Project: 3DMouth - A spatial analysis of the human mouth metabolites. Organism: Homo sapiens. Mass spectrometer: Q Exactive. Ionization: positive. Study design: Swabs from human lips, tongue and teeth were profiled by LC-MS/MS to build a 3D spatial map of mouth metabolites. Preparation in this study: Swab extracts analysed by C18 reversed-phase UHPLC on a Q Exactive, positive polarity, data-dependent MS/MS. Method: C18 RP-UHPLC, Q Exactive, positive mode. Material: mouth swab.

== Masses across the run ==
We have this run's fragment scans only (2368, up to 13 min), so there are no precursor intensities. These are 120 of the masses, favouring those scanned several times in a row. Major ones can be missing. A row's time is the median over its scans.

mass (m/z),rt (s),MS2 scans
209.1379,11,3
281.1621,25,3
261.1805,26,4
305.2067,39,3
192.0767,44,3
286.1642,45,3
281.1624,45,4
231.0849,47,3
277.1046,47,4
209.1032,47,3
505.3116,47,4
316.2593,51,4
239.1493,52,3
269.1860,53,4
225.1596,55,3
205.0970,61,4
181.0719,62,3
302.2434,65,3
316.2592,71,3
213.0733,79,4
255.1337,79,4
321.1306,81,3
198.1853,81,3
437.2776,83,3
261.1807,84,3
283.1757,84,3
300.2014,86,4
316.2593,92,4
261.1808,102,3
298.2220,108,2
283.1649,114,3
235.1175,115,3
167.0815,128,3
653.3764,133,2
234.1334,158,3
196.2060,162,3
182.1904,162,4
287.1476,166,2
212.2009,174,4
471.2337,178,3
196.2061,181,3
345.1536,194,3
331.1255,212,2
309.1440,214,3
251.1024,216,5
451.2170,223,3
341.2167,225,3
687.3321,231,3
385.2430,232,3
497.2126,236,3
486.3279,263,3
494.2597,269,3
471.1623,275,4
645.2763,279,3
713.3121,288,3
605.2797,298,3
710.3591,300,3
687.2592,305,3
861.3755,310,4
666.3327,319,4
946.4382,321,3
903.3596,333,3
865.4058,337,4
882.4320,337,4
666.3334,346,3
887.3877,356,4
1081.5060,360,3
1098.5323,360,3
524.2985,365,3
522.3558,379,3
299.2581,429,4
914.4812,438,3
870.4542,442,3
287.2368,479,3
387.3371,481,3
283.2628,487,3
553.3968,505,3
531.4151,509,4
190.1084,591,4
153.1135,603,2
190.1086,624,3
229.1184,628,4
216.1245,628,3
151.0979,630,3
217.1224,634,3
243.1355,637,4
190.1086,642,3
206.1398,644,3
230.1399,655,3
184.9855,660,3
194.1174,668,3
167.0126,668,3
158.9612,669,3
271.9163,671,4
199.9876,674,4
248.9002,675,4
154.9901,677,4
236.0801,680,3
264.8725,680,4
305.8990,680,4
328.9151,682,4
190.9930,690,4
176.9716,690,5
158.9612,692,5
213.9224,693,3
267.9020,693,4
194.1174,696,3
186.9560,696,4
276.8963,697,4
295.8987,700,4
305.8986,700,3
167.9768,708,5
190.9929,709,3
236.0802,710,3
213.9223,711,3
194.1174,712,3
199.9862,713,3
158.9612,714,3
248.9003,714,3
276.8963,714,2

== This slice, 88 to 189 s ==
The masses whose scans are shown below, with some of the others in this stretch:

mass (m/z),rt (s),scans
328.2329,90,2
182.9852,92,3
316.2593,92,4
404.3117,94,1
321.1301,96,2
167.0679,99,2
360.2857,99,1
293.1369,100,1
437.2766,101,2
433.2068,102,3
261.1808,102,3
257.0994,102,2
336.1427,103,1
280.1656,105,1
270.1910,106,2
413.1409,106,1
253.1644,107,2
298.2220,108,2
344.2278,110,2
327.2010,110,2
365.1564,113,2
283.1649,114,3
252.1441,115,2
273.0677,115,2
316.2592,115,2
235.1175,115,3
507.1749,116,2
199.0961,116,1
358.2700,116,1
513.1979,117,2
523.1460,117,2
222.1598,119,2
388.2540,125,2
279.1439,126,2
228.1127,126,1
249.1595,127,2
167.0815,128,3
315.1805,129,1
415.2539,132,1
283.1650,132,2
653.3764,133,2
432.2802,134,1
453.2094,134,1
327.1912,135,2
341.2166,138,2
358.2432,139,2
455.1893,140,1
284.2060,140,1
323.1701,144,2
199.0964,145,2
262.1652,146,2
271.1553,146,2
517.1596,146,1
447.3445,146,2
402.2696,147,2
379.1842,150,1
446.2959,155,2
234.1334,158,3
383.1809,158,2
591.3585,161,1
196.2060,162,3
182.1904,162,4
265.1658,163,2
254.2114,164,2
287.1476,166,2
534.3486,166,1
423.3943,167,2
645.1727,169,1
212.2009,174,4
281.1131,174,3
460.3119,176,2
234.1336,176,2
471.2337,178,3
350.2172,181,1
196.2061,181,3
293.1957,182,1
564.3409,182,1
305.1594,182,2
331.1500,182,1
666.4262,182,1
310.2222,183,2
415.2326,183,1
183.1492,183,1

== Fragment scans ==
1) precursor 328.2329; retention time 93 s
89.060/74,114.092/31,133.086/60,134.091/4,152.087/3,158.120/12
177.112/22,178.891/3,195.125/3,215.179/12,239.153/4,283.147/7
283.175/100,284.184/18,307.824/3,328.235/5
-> Ion formula probably C14H34NO7+. Class: Organooxygen compounds.
Assigned peaks: 328.235 precursor | 283.175 C12H27O7+ loss of C2H7N | 177.112 C8H17O4+ | 133.086 C6H13O3+ | 89.060 C4H9O2+

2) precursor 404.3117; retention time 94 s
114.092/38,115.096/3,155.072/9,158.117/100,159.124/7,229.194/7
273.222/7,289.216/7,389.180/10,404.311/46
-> Formula candidates: C20H42N3O5+ 0.45.

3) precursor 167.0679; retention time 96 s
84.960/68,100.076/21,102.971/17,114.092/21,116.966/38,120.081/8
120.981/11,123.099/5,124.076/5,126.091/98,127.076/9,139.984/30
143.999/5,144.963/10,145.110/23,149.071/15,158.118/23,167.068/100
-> By mass alone: 100.076 C5H10NO+.

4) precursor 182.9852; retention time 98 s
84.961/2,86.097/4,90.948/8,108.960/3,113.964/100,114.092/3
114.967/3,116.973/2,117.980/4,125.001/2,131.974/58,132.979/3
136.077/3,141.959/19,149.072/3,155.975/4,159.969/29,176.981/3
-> Reads as inorganic or metal-containing ion.

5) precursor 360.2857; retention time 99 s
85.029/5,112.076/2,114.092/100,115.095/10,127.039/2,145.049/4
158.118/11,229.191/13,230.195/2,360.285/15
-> Ion formula probably C18H38N3O4+.
Assigned peaks: 360.285 precursor | 229.191 C12H25N2O2+ loss of C6H13NO2 | 158.118 C8H16NO2+ | 145.049 C6H9O4+ | 114.092 C6H12NO+ | 85.029 C4H5O2+

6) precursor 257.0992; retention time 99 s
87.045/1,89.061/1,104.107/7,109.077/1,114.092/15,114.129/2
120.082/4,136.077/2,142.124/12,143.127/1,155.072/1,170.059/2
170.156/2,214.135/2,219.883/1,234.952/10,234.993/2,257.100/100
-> By mass alone: 89.061 C4H9O2+.

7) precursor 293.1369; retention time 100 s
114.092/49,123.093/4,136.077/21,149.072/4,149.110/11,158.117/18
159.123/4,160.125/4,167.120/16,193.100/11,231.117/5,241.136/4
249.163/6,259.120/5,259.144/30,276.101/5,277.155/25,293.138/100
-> Ion formula probably C15H18N4NaO+. Another ion of the same compound would help confirm this.

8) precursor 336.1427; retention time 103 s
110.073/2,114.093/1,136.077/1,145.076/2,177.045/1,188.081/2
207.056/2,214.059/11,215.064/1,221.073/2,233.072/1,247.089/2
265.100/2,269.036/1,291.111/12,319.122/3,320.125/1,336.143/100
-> Ion formula probably C16H19N5NaO2+. This scan alone may not settle the call.

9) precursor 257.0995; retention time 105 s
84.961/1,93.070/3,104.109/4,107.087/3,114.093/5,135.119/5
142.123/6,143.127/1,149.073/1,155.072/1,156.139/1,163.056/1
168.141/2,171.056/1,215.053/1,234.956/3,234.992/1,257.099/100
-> Ion formula probably C10H18NaO6+. Another ion of the same compound would help confirm this.

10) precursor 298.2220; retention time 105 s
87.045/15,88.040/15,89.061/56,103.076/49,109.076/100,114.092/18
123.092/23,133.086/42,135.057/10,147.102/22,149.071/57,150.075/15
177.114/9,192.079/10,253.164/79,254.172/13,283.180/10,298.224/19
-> Ion formula probably C13H32NO6+. This scan alone may not settle the call.

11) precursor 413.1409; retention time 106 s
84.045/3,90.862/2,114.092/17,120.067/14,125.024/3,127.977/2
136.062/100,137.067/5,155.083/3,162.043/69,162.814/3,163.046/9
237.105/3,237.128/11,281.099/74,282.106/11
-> [M+H]+ of C15H20N6O8. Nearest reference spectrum N6-Threonylcarbamoyladenosine, CC(O)C(NC(=O)Nc1ncnc2c1ncn2C1OC(CO)C(O)C1O)C(=O)O; the fit is partial, so an isomer is as likely. (Nucleosides, nucleotides, and analogues > Purine nucleosides).
Assigned peaks: 282.106 C7H16N5O7+ loss of C8H5NO | 162.043 C8H6N2O2+•

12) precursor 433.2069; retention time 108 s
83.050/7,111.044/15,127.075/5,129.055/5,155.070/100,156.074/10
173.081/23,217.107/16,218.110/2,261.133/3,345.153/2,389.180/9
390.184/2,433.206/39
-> [M+H]+ of C20H32O10; best candidate, uncertain: 1,4,7,14,17,20-hexaoxacyclohexacosane-8,13,21,26-tetrone, O=C1CCCCC(=O)OCCOCCOC(=O)CCCCC(=O)OCCOCCO1. Class: Carboxylic acids and derivatives.
Assigned peaks: 433.206 precursor | 389.180 C18H29O9+ loss of C2H4O | 217.107 C10H17O5+ | 173.081 C8H13O4+ | 129.055 C6H9O3+ | 127.075 C7H11O2+ | 111.044 C6H7O2+ | 83.050 C5H7O+
Chance of each structure for C20H32O10 [M+H]+: 1,4,7,14,17,20-hexaoxacyclohexacosane-8,13,21,26-tetrone, O=C1CCCCC(=O)OCCOCCOC(=O)CCCCC(=O)OCCOCCO1 (67%) | other (33%)

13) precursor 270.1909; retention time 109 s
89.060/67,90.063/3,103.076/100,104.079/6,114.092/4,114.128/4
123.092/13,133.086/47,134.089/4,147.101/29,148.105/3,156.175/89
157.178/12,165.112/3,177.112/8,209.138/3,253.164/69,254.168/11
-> Ion formula C11H28NO6+; adduct and structure open. Class: Organooxygen compounds.
Assigned peaks: 253.164 C11H25O6+ loss of NH3 | 177.112 C8H17O4+ | 156.175 C10H22N+ | 147.101 C7H15O3+ | 133.086 C6H13O3+ | 103.076 C5H11O2+ | 89.060 C4H9O2+

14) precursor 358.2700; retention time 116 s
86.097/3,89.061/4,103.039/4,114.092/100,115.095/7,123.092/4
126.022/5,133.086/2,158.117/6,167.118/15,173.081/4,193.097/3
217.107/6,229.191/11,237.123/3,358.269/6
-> Formula candidates: C18H36N3O4+ 0.31.

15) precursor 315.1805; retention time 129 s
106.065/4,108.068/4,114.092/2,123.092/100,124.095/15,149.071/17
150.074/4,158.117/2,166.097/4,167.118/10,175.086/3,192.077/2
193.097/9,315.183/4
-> Formula candidates: C17H23N4O2+ 0.09. By mass alone: 123.092 C7H11N2+.

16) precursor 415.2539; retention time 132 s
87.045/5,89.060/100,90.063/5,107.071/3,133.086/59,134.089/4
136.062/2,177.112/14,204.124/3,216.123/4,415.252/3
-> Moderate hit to Nonaethylene glycol, OCCOCCOCCOCCOCCOCCOCCOCCOCCO; C18H38O10 as [M+H]+. The formula is firmer than the structure. Belongs to Organooxygen compounds.
Assigned peaks: 415.252 precursor | 177.112 C8H17O4+ | 133.086 C6H13O3+ | 107.071 C4H11O3+ | 89.060 C4H9O2+ | 87.045 C4H7O2+

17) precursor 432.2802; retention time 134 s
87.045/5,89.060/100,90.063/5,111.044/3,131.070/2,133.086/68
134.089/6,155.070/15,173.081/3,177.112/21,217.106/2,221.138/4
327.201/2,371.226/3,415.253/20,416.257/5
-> Elutes with scan 16, and together they fit one molecule, C18H38O10, as [M+H]+ there and [M+NH4]+ here. Likely Nonaethylene glycol, OCCOCCOCCOCCOCCOCCOCCOCCOCCO (C18H38O10, [M+NH4]+). Class: Organooxygen compounds.
Assigned peaks: 415.253 C18H39O10+ loss of NH3 | 221.138 C10H21O5+ (*CCOCCOCCOCCOCCO) | 177.112 C8H17O4+ (*CCOCCOCCOCCO) | 133.086 C6H13O3+ (*CCOCCOCCO) | 89.060 C4H9O2+ (*CCOCCO) | 87.045 C4H7O2+
Chance of each structure for C18H38O10 [M+NH4]+: Nonaethylene glycol, OCCOCCOCCOCCOCCOCCOCCOCCOCCO (87%) | other (13%)

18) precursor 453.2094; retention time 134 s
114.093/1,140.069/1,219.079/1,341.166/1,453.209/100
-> Comes out with scan 17, and together they fit one molecule, C18H38O10, as [M+NH4]+ there and [M+K]+ here. That would make the ion C18H38KO10+.

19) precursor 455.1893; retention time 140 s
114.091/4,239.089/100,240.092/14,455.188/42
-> Ion formula C20H32NaO10+; adduct and structure open. Class: Carboxylic acids and derivatives. Another ion of the same compound would help confirm this.
Assigned peaks: 455.188 precursor | 239.089 C10H16NaO5+

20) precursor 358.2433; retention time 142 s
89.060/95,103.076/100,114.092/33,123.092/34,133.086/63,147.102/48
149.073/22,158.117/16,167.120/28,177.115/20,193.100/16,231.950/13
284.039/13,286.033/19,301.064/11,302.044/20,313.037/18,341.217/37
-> Ion formula C15H36NO8+; adduct and structure open.
Assigned peaks: 341.217 C15H33O8+ loss of NH3 | 177.115 C11H15NO+• | 158.117 C8H16NO2+ | 147.102 C7H15O3+ | 133.086 C6H13O3+ | 103.076 C5H11O2+ | 89.060 C4H9O2+

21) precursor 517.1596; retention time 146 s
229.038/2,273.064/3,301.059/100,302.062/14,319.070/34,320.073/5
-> Formula candidates: C20H29N4O10S+ 0.10.

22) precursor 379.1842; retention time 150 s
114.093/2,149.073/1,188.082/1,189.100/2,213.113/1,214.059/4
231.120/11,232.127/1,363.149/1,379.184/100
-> Ion formula C17H28N2NaO6+; adduct and structure open. Another ion of the same compound would help confirm this.
Assigned peaks: 379.184 precursor | 231.120 C9H20NaO5+ loss of C8H8N2O | 214.059 C8H10N2O5+• | 213.113 C11H17O4+ loss of C6H11N2NaO2 | 189.100 C9H14N2NaO+ loss of C8H14O5 | 188.082 C10H13NaO2+•

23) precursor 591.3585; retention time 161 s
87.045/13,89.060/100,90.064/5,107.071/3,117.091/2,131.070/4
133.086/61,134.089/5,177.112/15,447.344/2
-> [M+H]+ of HO-PEG13-OH (C26H54O14); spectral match. OCCOCCOCCOCCOCCOCCOCCOCCOCCOCCOCCOCCOCCO.
Assigned peaks: 177.112 C8H17O4+ (*CCOCCOCCOCCO) | 133.086 C6H13O3+ (*CCOCCOCCO) | 131.070 C6H11O3+ | 117.091 C6H13O2+ | 89.060 C4H9O2+ (*CCOCCO) | 87.045 C4H7O2+

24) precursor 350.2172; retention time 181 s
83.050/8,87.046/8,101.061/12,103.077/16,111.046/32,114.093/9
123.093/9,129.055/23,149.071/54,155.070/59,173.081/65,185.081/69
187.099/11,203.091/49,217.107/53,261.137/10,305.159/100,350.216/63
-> Formula candidates: C16H32NO7+ 0.57. If C16H32NO7+: fragment formulas: 305.159 C14H25O7+, 217.107 C10H17O5+, 203.091 C9H15O5+, 185.081 C9H13O4+, 173.081 C8H13O4+, 129.055 C6H9O3+. Mass differences fit C2H7N to 305.159.

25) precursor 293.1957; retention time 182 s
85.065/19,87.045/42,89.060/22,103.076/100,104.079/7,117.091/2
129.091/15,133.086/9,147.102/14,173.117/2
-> Likely formula C14H28O6 ([M+H]+, ion C14H29O6+).
Assigned peaks: 147.102 C7H15O3+ loss of C7H14O3 | 133.086 C6H13O3+ loss of C8H16O3 | 129.091 C7H13O2+ loss of C7H16O4 | 103.076 C5H11O2+ loss of C9H18O4 | 89.060 C4H9O2+ | 87.045 C4H7O2+ | 85.065 C5H9O+
Chance of each structure for C14H28O6 [M+H]+: C=CCOCCOCCOCCOCCOCCOC (47%) | 2,12-dimethyl-1,4,7,10,13,16-hexaoxacyclooctadecane, CC1COCCOCCOCC(C)OCCOCCO1 (3%) | other (50%)

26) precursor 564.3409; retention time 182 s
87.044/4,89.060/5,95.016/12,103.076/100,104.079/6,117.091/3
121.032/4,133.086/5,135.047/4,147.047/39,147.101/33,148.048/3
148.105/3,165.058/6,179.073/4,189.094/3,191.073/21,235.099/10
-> Ion formula probably C24H54NO11S+.
Assigned peaks: 235.099 C10H19O4S+ | 165.058 C6H13O3S+ | 147.101 C7H15O3+ | 147.047 C6H11O2S+ | 135.047 C5H11O2S+ | 133.086 C6H13O3+ | 103.076 C5H11O2+ | 95.016 C2H7O2S+ | 89.060 C4H9O2+

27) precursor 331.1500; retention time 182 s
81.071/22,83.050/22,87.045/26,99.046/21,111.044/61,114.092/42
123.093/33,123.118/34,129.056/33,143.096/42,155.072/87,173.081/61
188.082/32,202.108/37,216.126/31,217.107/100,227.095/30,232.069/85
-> Appears at about the same time as scan 25, and the two masses fit one molecule, C14H28O6, as [M+H]+ there and [M+K]+ here. Going by this scan only: Mass differences fit C5H7NO3 to 202.108.

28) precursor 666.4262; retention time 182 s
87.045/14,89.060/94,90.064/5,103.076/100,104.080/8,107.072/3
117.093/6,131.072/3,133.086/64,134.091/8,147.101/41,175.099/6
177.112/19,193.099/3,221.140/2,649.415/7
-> Likely COCCOCCOCCOCCOCCOCCOCCOCCOCCOCCOCCOCCOCCOCCO (C29H60O15, [M+NH4]+). Class: Organooxygen compounds.
Assigned peaks: 177.112 C8H17O4+ | 147.101 C7H15O3+ (*CCOCCOCCOC) | 133.086 C6H13O3+ | 103.076 C5H11O2+ (*CCOCCOC) | 89.060 C4H9O2+
Chance of each structure for C29H60O15 [M+NH4]+: COCCOCCOCCOCCOCCOCCOCCOCCOCCOCCOCCOCCOCCOCCO (72%) | other (28%)

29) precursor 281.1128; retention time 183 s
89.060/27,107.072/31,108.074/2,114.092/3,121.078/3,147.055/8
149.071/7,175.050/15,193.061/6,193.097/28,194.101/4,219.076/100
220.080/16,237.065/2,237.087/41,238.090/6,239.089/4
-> Ion formula probably C13H17N2O5+. Class: Benzene and substituted derivatives. This scan alone may not settle the call.
Assigned peaks: 237.087 C11H13N2O4+ loss of C2H4O | 219.076 C11H11N2O3+ loss of C2H6O2 | 193.097 C10H13N2O2+ loss of C3H4O3 | 193.061 C9H9N2O3+ loss of C4H8O2 | 175.050 C9H7N2O2+ loss of C4H10O3 | 149.071 C8H9N2O+ loss of C5H8O4 | 147.055 C8H7N2O+ loss of C5H10O4 | 89.060 C4H9O2+ loss of C9H8N2O3
Chance of each structure: Cc1ccc(NC(=O)OCCO)cc1NC(=O)OCCO as [M+H-H2O]+ (27%) | C=COC(=O)Nc1cc(NC(=O)OCCO)ccc1C as [M+H]+ (in silico) (3%) | other (70%)

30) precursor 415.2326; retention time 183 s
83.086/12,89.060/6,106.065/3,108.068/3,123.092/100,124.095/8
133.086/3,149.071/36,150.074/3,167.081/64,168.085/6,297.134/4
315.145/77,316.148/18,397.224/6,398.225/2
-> Ion formula probably C22H31N4O4+.
Assigned peaks: 397.224 C22H29N4O3+ loss of H2O | 315.145 C16H19N4O3+ loss of C6H12O | 167.081 C8H11N2O2+ | 149.071 C8H9N2O+ | 123.092 C7H11N2+ | 83.086 C6H11+

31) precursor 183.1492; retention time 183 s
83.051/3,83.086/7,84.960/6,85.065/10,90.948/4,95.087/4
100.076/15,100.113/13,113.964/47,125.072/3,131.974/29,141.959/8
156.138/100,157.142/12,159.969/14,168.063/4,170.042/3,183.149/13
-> Likely formula C10H18N2O ([M+H]+, ion C10H19N2O+). This scan alone may not settle the call.
Assigned peaks: 183.149 precursor | 156.138 C9H18NO+ loss of HCN | 100.113 C6H14N+ loss of C4H5NO | 100.076 C5H10NO+ loss of C5H9N | 85.065 C5H9O+ loss of C5H10N2 | 83.086 C6H11+ loss of C4H8N2O

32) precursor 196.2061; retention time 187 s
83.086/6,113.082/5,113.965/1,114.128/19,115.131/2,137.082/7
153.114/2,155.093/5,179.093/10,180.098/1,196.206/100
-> Likely N,N-Dicyclohexylmethylamine, CN(C1CCCCC1)C1CCCCC1 (C13H25N, [M+H]+).

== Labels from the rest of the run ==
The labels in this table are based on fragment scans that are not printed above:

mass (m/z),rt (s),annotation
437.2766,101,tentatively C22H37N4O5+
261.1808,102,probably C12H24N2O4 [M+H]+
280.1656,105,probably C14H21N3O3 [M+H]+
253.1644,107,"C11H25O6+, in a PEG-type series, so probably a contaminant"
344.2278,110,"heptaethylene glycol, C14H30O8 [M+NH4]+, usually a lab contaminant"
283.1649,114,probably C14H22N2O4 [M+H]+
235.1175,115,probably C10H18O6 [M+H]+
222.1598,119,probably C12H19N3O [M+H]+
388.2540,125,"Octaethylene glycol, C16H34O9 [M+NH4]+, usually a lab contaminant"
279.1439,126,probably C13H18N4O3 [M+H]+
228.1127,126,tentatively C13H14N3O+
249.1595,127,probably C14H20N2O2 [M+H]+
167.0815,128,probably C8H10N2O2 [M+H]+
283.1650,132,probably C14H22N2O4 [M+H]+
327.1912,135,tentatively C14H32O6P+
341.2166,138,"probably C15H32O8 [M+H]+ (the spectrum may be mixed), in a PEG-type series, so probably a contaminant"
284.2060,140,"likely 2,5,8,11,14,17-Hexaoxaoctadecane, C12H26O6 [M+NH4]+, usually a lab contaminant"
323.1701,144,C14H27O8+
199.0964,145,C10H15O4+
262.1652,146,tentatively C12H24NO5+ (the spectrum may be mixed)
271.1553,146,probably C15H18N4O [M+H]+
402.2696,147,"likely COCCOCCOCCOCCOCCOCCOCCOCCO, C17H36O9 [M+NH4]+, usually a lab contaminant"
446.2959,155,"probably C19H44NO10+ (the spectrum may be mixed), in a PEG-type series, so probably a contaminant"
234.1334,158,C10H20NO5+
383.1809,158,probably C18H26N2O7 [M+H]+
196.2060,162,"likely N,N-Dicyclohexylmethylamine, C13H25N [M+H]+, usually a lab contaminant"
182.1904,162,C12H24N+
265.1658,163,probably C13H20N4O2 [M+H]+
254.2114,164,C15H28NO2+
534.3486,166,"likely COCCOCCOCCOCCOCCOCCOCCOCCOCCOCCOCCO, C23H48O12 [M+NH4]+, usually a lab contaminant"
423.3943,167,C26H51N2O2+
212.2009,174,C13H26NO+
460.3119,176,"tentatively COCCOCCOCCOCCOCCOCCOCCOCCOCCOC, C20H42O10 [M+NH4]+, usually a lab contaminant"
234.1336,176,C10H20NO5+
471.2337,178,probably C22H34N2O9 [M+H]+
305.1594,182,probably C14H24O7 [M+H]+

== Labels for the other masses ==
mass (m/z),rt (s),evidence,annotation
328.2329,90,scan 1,tentatively C14H34NO7+
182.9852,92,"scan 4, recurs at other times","probably an inorganic or metal-containing ion (perhaps background, or a peak's tail)"
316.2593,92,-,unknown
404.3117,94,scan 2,unknown
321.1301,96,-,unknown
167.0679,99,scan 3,unknown
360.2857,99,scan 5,tentatively C18H38N3O4+
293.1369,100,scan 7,tentatively C15H18N4NaO+
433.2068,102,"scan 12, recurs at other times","tentatively 1,4,7,14,17,20-hexaoxacyclohexacosane-8,13,21,26-tetrone, C20H32O10 [M+H]+, usually a lab contaminant (perhaps background, or a peak's tail)"
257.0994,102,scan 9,tentatively C10H18NaO6+
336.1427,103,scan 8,tentatively C16H19N5NaO2+
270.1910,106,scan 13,"C11H28NO6+, in a PEG-type series, so probably a contaminant"
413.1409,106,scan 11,"tentatively N6-Threonylcarbamoyladenosine or an isomer, C15H20N6O8 [M+H]+"
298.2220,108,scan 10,tentatively C13H32NO6+
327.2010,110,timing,"probably [M+H]+ of the molecule that gives 344.2278 (heptaethylene glycol), usually a lab contaminant"
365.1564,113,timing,"probably [M+K]+ of the molecule that gives 344.2278 (heptaethylene glycol), usually a lab contaminant"
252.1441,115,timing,probably [M+NH4]+ of the molecule that gives 235.1175 (C10H18O6)
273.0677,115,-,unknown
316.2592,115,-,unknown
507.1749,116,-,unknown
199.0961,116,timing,probably [M+H-2H2O]+ of the molecule that gives 235.1175 (C10H18O6)
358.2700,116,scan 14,unknown
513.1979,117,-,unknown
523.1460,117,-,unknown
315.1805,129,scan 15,unknown
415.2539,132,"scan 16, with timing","probably [M+H]+ of the molecule that gives 432.2802 (likely Nonaethylene glycol), usually a lab contaminant"
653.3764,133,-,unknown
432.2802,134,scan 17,"likely Nonaethylene glycol, C18H38O10 [M+NH4]+, usually a lab contaminant"
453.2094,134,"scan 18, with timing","probably [M+K]+ of the molecule that gives 432.2802 (likely Nonaethylene glycol), usually a lab contaminant"
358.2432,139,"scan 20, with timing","probably [M+NH4]+ of the molecule that gives 341.2166 (C15H32O8), in a PEG-type series, so probably a contaminant"
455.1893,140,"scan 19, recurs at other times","probably C20H32NaO10+ (perhaps background, or a peak's tail)"
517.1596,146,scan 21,unknown
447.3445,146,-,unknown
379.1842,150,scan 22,probably C17H28N2NaO6+
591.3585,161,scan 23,"putatively HO-PEG13-OH, C26H54O14 [M+H]+, usually a lab contaminant"
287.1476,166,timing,probably [M+Na]+ of the molecule that gives 265.1658 (C13H20N4O2)
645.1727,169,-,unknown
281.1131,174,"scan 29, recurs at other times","tentatively C13H17N2O5+ (perhaps background, or a peak's tail)"
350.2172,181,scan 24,unknown
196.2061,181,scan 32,"likely N,N-Dicyclohexylmethylamine, C13H25N [M+H]+, usually a lab contaminant"
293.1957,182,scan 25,"probably C14H28O6 [M+H]+, in a PEG-type series, so probably a contaminant"
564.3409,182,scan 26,"tentatively C24H54NO11S+, in a PEG-type series, so probably a contaminant"
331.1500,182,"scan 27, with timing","probably [M+K]+ of the molecule that gives 293.1957 (C14H28O6), in a PEG-type series, so probably a contaminant"
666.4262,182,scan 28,"likely COCCOCCOCCOCCOCCOCCOCCOCCOCCOCCOCCOCCOCCOCCO, C29H60O15 [M+NH4]+, usually a lab contaminant"
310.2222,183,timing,"probably [M+NH4]+ of the molecule that gives 293.1957 (C14H28O6), in a PEG-type series, so probably a contaminant"
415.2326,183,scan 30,tentatively C22H31N4O4+
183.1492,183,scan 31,probably C10H18N2O [M+H]+

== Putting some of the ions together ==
- At 110 s, 3 masses probably come from one molecule, heptaethylene glycol (C14H30O8), usually a lab contaminant: 344.2278 [M+NH4]+, 327.2010 [M+H]+ and 365.1564 [M+K]+.
- At 115 s, 3 masses probably come from one molecule, C10H18O6: 235.1175 [M+H]+, 252.1441 [M+NH4]+ and 199.0961 [M+H-2H2O]+.
- At 134 s, 3 masses probably come from one molecule, likely Nonaethylene glycol (C18H38O10), usually a lab contaminant: 432.2802 [M+NH4]+, 415.2539 [M+H]+ and 453.2094 [M+K]+.
- At 138 s, 2 masses probably come from one molecule, C15H32O8, in a PEG-type series, so probably a contaminant: 341.2166 [M+H]+ and 358.2432 [M+NH4]+.
- At 163 s, 2 masses probably come from one molecule, C13H20N4O2: 265.1658 [M+H]+ and 287.1476 [M+Na]+.
- At 182 s, 3 masses probably come from one molecule, C14H28O6, in a PEG-type series, so probably a contaminant: 293.1957 [M+H]+, 310.2222 [M+NH4]+ and 331.1500 [M+K]+.